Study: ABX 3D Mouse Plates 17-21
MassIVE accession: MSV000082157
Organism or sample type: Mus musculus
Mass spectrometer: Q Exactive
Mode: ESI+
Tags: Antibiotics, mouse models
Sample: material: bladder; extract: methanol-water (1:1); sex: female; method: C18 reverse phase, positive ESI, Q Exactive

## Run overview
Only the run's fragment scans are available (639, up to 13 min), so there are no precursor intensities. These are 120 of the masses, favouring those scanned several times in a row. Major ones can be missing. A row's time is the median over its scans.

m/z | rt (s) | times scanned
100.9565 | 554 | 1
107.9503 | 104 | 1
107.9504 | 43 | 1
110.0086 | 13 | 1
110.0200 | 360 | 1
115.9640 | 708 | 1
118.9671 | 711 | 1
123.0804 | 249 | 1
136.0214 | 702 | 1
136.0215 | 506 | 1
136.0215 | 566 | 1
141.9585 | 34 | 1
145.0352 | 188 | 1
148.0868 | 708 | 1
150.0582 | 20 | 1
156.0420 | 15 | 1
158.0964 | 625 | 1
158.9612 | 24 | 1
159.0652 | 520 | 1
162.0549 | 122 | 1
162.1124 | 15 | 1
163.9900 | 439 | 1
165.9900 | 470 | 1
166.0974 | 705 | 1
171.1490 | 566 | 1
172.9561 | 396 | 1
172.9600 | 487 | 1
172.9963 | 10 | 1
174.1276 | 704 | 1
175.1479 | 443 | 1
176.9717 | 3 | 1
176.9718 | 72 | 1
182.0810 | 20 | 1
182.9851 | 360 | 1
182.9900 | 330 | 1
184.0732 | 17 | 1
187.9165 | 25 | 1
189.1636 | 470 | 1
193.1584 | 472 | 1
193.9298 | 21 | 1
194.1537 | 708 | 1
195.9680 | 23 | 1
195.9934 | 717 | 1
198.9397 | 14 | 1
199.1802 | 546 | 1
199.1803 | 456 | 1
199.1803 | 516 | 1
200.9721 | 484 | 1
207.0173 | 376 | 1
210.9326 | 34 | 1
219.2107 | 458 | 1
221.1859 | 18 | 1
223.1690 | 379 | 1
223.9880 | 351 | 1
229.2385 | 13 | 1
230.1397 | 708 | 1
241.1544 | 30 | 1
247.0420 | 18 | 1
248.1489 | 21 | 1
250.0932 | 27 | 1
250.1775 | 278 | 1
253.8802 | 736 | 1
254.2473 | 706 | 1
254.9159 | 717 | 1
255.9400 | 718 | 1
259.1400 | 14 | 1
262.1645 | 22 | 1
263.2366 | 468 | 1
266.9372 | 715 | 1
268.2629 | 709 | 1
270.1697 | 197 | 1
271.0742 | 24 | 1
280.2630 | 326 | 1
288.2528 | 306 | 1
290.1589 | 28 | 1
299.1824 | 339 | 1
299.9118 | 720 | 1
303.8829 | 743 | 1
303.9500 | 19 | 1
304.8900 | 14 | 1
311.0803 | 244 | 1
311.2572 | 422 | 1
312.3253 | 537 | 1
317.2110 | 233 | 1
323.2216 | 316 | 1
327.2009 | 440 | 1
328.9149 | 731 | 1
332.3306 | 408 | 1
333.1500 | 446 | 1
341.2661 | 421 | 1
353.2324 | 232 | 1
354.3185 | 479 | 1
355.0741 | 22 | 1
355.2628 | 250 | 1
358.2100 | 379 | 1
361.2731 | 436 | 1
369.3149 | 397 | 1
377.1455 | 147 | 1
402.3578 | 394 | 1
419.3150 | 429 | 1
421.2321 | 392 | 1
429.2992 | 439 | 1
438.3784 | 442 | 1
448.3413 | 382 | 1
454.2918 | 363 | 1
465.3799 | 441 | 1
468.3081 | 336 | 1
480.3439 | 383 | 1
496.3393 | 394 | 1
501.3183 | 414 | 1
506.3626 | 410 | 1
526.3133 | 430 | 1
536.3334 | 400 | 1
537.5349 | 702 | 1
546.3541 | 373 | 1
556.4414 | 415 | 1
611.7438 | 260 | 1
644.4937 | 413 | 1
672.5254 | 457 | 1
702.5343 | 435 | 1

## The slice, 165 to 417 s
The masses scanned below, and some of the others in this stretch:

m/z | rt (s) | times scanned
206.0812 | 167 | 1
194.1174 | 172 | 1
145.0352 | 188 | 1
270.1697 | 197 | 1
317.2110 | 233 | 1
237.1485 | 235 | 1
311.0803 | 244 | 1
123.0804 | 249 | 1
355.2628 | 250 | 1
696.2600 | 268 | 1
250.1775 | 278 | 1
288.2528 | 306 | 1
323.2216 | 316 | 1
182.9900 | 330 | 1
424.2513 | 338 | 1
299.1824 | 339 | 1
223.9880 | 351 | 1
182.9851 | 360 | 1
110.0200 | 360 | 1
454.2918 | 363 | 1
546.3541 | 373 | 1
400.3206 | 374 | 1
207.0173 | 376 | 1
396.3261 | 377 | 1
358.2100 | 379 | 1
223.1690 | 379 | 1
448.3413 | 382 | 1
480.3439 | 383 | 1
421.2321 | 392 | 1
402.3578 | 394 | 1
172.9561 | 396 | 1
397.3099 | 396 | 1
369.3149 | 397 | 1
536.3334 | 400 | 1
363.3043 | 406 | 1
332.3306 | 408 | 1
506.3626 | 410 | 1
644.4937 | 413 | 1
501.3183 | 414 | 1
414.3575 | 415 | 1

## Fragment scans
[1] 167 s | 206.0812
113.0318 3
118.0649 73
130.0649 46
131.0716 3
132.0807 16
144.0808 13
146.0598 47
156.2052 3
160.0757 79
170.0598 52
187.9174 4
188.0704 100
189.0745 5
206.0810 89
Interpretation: Neutral formula C11H11NO3 ([M+H]+); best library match Indolelactic acid, SMILES O=C(O)C(O)Cc1c[nH]c2ccccc12.
Peaks:
206.0810 C11H12NO3+ (precursor)
188.0704 C11H10NO2+
170.0598 C11H8NO+
160.0757 C10H10NO+
146.0598 C9H8NO+
144.0808 C10H10N+
132.0807 C9H10N+ from *Cc1c[nH]c2ccccc12
130.0649 C9H8N+ indolylmethyl (quinolinium)
118.0649 C8H8N+ from *c1c[nH]c2ccccc12

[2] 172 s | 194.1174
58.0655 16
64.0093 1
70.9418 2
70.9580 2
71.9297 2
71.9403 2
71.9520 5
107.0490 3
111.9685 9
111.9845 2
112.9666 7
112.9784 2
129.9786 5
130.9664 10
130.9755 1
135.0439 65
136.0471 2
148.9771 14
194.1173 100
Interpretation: Composition C11H16NO2+; not identified further.
Peaks:
194.1173 C11H16NO2+ (precursor)
135.0439 C8H7O2+
58.0655 C3H8N+
Ranked candidates for C11H16NO2 [M]+:
(4-carboxyphenyl)methyl-trimethylazanium, C[N+](C)(C)Cc1ccc(C(=O)O)cc1, p=21%
something else, p=79%

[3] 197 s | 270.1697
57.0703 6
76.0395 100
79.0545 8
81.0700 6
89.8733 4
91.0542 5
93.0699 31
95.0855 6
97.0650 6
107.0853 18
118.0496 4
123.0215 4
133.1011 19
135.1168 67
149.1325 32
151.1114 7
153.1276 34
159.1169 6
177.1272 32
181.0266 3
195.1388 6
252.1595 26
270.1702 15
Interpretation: C14H24NO4+; most likely C14H23NO4 as [M+H]+. No structure assigned.
Peaks:
270.1702 C14H24NO4+ (precursor)
252.1595 C14H22NO3+
177.1272 C12H17O+
159.1169 C12H15+
153.1276 C10H17O+
151.1114 C10H15O+
149.1325 C11H17+
135.1168 C10H15+
133.1011 C10H13+
107.0853 C8H11+
97.0650 C6H9O+
95.0855 C7H11+
93.0699 C7H9+
91.0542 C7H7+
81.0700 C6H9+
79.0545 C6H7+
76.0395 C2H6NO2+
57.0703 C4H9+
Ranked candidates for C14H23NO4 [M+H]+:
CCCCCC1C(=O)CCC1CC(=O)NCC(=O)O (in silico), p=12%
something else, p=88%

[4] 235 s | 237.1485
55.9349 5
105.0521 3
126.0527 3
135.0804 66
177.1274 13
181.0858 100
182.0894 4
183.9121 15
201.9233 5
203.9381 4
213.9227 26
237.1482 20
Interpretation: Composition C14H21O3+; not identified further.
Peaks:
237.1482 C14H21O3+ (precursor)
181.0858 C10H13O3+
177.1274 C12H17O+
135.0804 C9H11O+

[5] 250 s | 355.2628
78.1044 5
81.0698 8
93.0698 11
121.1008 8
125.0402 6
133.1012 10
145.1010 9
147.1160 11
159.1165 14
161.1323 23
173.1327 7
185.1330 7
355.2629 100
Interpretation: Composition C24H35O2+; not identified further.
Peaks:
355.2629 C24H35O2+ (precursor)
185.1330 C14H17+
173.1327 C13H17+
161.1323 C12H17+
159.1165 C12H15+
147.1160 C11H15+
145.1010 C11H13+
133.1012 C10H13+
121.1008 C9H13+
93.0698 C7H9+
81.0698 C6H9+

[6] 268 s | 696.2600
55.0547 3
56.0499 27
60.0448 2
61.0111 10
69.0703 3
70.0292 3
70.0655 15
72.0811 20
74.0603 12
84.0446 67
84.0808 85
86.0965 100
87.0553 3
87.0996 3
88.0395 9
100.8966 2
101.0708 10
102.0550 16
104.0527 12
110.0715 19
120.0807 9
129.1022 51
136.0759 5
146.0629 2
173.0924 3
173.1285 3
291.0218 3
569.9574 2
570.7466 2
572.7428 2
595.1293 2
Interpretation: Fragments with one fitting formula: 129.1022 C6H13N2O+, 120.0807 C8H10N+, 110.0715 C5H8N3+, 102.0550 C4H8NO2+, 101.0708 C4H9N2O+, 88.0395 C3H6NO2+, 86.0965 C5H12N+, 84.0808 C5H10N+, 84.0446 C4H6NO+, 74.0603 C3H8NO+, 72.0811 C4H10N+, 70.0655 C4H8N+. Often a marker: 110.0715 (histidine immonium), 86.0965 (leucine or isoleucine immonium), 84.0808 (lysine or pipecolate immonium); isomers are possible.

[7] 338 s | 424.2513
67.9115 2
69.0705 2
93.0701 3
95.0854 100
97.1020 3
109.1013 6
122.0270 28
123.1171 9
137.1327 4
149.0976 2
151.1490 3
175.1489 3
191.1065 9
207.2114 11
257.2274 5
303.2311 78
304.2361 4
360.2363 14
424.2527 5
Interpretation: Ion formula probably C23H38NO4S+.
Peaks:
424.2527 C23H38NO4S+ (precursor)
360.2363 C22H34NOS+
303.2311 C20H31O2+
207.2114 C15H27+
191.1065 C12H15O2+
123.1171 C9H15+
122.0270 C3H8NO2S+
109.1013 C8H13+
95.0854 C7H11+

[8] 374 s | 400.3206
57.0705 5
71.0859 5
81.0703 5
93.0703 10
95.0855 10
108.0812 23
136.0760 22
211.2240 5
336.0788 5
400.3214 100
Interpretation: Composition C26H42NO2+; not identified further.
Peaks:
400.3214 C26H42NO2+ (precursor)
136.0760 C8H10NO+
108.0812 C7H10N+
95.0855 C7H11+
93.0703 C7H9+
81.0703 C6H9+
71.0859 C5H11+
57.0705 C4H9+
Ranked candidates for C26H41NO2 [M+H]+:
N-(4-acetylphenyl)octadec-9-enamide, CCCCCCCCC=CCCCCCCCC(=O)Nc1ccc(C(C)=O)cc1, p=24%
something else, p=76%

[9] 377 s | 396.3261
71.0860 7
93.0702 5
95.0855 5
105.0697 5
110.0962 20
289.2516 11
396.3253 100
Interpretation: Ion formula probably C27H42NO+.
Peaks:
396.3253 C27H42NO+ (precursor)
289.2516 C20H33O+
110.0962 C7H12N+
105.0697 C8H9+
95.0855 C7H11+
93.0702 C7H9+
71.0860 C5H11+

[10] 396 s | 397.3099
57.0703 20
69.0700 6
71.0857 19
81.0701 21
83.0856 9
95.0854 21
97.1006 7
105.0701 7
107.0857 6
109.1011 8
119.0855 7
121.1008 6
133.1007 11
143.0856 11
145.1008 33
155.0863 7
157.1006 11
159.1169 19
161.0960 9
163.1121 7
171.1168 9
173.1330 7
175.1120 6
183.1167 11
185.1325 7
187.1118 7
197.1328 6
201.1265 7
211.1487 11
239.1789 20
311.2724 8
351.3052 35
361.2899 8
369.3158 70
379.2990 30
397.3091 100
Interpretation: Composition C27H41O2+; not identified further.
Peaks:
397.3091 C27H41O2+ (precursor)
379.2990 C27H39O+
369.3158 C26H41O+
351.3052 C26H39+
311.2724 C23H35+
239.1789 C18H23+
211.1487 C16H19+
201.1265 C14H17O+
197.1328 C15H17+
187.1118 C13H15O+
185.1325 C14H17+
183.1167 C14H15+
175.1120 C12H15O+
173.1330 C13H17+
171.1168 C13H15+
163.1121 C11H15O+
161.0960 C11H13O+
159.1169 C12H15+
157.1006 C12H13+
155.0863 C12H11+
145.1008 C11H13+
143.0856 C11H11+
133.1007 C10H13+
121.1008 C9H13+
119.0855 C9H11+
109.1011 C8H13+
107.0857 C8H11+
105.0701 C8H9+
97.1006 C7H13+
95.0854 C7H11+
83.0856 C6H11+
81.0701 C6H9+
71.0857 C5H11+
69.0700 C5H9+
57.0703 C4H9+

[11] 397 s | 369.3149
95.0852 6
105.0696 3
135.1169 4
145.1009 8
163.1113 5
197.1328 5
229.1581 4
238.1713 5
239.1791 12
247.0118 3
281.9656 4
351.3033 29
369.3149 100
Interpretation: Composition C26H41O+; not identified further.
Peaks:
369.3149 C26H41O+ (precursor)
351.3033 C26H39+
239.1791 C18H23+
238.1713 C18H22+•
229.1581 C16H21O+
197.1328 C15H17+
163.1113 C11H15O+
145.1009 C11H13+
135.1169 C10H15+
105.0696 C8H9+
95.0852 C7H11+

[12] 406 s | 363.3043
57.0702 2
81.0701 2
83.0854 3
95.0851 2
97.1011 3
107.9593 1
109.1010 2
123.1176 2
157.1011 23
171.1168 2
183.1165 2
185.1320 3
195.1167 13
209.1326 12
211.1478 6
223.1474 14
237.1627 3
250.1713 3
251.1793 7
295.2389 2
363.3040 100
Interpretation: Composition C27H39+; not identified further.
Peaks:
363.3040 C27H39+ (precursor)
251.1793 C19H23+
250.1713 C19H22+•
237.1627 C18H21+
223.1474 C17H19+
211.1478 C16H19+
209.1326 C16H17+
195.1167 C15H15+
185.1320 C14H17+
183.1165 C14H15+
171.1168 C13H15+
157.1011 C12H13+
123.1176 C9H15+
109.1010 C8H13+
97.1011 C7H13+
95.0851 C7H11+
83.0854 C6H11+
81.0701 C6H9+
57.0702 C4H9+

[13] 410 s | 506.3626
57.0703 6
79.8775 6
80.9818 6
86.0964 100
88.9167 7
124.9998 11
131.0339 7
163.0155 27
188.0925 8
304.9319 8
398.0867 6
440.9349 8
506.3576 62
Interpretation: Fragments with one fitting formula: 131.0339 C5H7O4+, 86.0964 C5H12N+, 57.0703 C4H9+. Often a marker: 86.0964 (leucine or isoleucine immonium); isomers are possible.

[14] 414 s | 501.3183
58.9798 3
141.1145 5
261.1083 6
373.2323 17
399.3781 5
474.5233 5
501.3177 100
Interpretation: Ion formula probably C28H46NaO6+. This scan alone may not settle the call.

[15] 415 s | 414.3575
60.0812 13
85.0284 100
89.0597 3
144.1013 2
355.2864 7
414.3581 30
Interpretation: Composition C24H48NO4+; not identified further.
Peaks:
414.3581 C24H48NO4+ (precursor)
85.0284 C4H5O2+
60.0812 C3H10N+

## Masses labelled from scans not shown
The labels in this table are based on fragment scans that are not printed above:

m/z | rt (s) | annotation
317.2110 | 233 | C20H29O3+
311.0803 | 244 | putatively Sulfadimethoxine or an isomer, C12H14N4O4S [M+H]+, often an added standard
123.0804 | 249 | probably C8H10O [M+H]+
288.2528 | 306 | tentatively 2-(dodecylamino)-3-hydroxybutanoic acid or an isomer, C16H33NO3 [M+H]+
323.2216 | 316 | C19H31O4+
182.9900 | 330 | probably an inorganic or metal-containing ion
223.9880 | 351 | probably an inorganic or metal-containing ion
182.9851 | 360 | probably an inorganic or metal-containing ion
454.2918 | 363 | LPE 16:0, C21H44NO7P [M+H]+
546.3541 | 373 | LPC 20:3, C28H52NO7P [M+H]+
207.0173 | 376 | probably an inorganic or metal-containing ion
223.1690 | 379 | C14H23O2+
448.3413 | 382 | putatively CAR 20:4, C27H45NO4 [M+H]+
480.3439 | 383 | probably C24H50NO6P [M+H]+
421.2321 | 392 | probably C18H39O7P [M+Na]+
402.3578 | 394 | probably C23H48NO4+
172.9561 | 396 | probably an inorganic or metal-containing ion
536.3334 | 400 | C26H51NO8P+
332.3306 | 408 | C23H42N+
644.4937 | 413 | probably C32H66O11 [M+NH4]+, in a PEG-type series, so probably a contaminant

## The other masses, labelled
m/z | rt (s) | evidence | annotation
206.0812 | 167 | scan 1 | putatively Indolelactic acid, C11H11NO3 [M+H]+
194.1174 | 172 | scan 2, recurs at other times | C11H16NO2+ (perhaps background, or a peak's tail)
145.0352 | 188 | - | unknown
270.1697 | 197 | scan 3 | probably C14H23NO4 [M+H]+
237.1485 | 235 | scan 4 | C14H21O3+
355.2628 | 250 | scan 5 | C24H35O2+
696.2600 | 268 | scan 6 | unknown
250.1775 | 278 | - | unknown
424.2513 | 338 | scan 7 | tentatively C23H38NO4S+
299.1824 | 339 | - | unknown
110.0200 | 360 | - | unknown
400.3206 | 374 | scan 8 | C26H42NO2+
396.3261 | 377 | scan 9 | tentatively C27H42NO+
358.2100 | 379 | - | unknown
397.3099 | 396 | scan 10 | C27H41O2+
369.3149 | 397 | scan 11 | C26H41O+
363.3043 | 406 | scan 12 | C27H39+
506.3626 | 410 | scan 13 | unknown
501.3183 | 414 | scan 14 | tentatively C28H46NaO6+
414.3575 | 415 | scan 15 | C24H48NO4+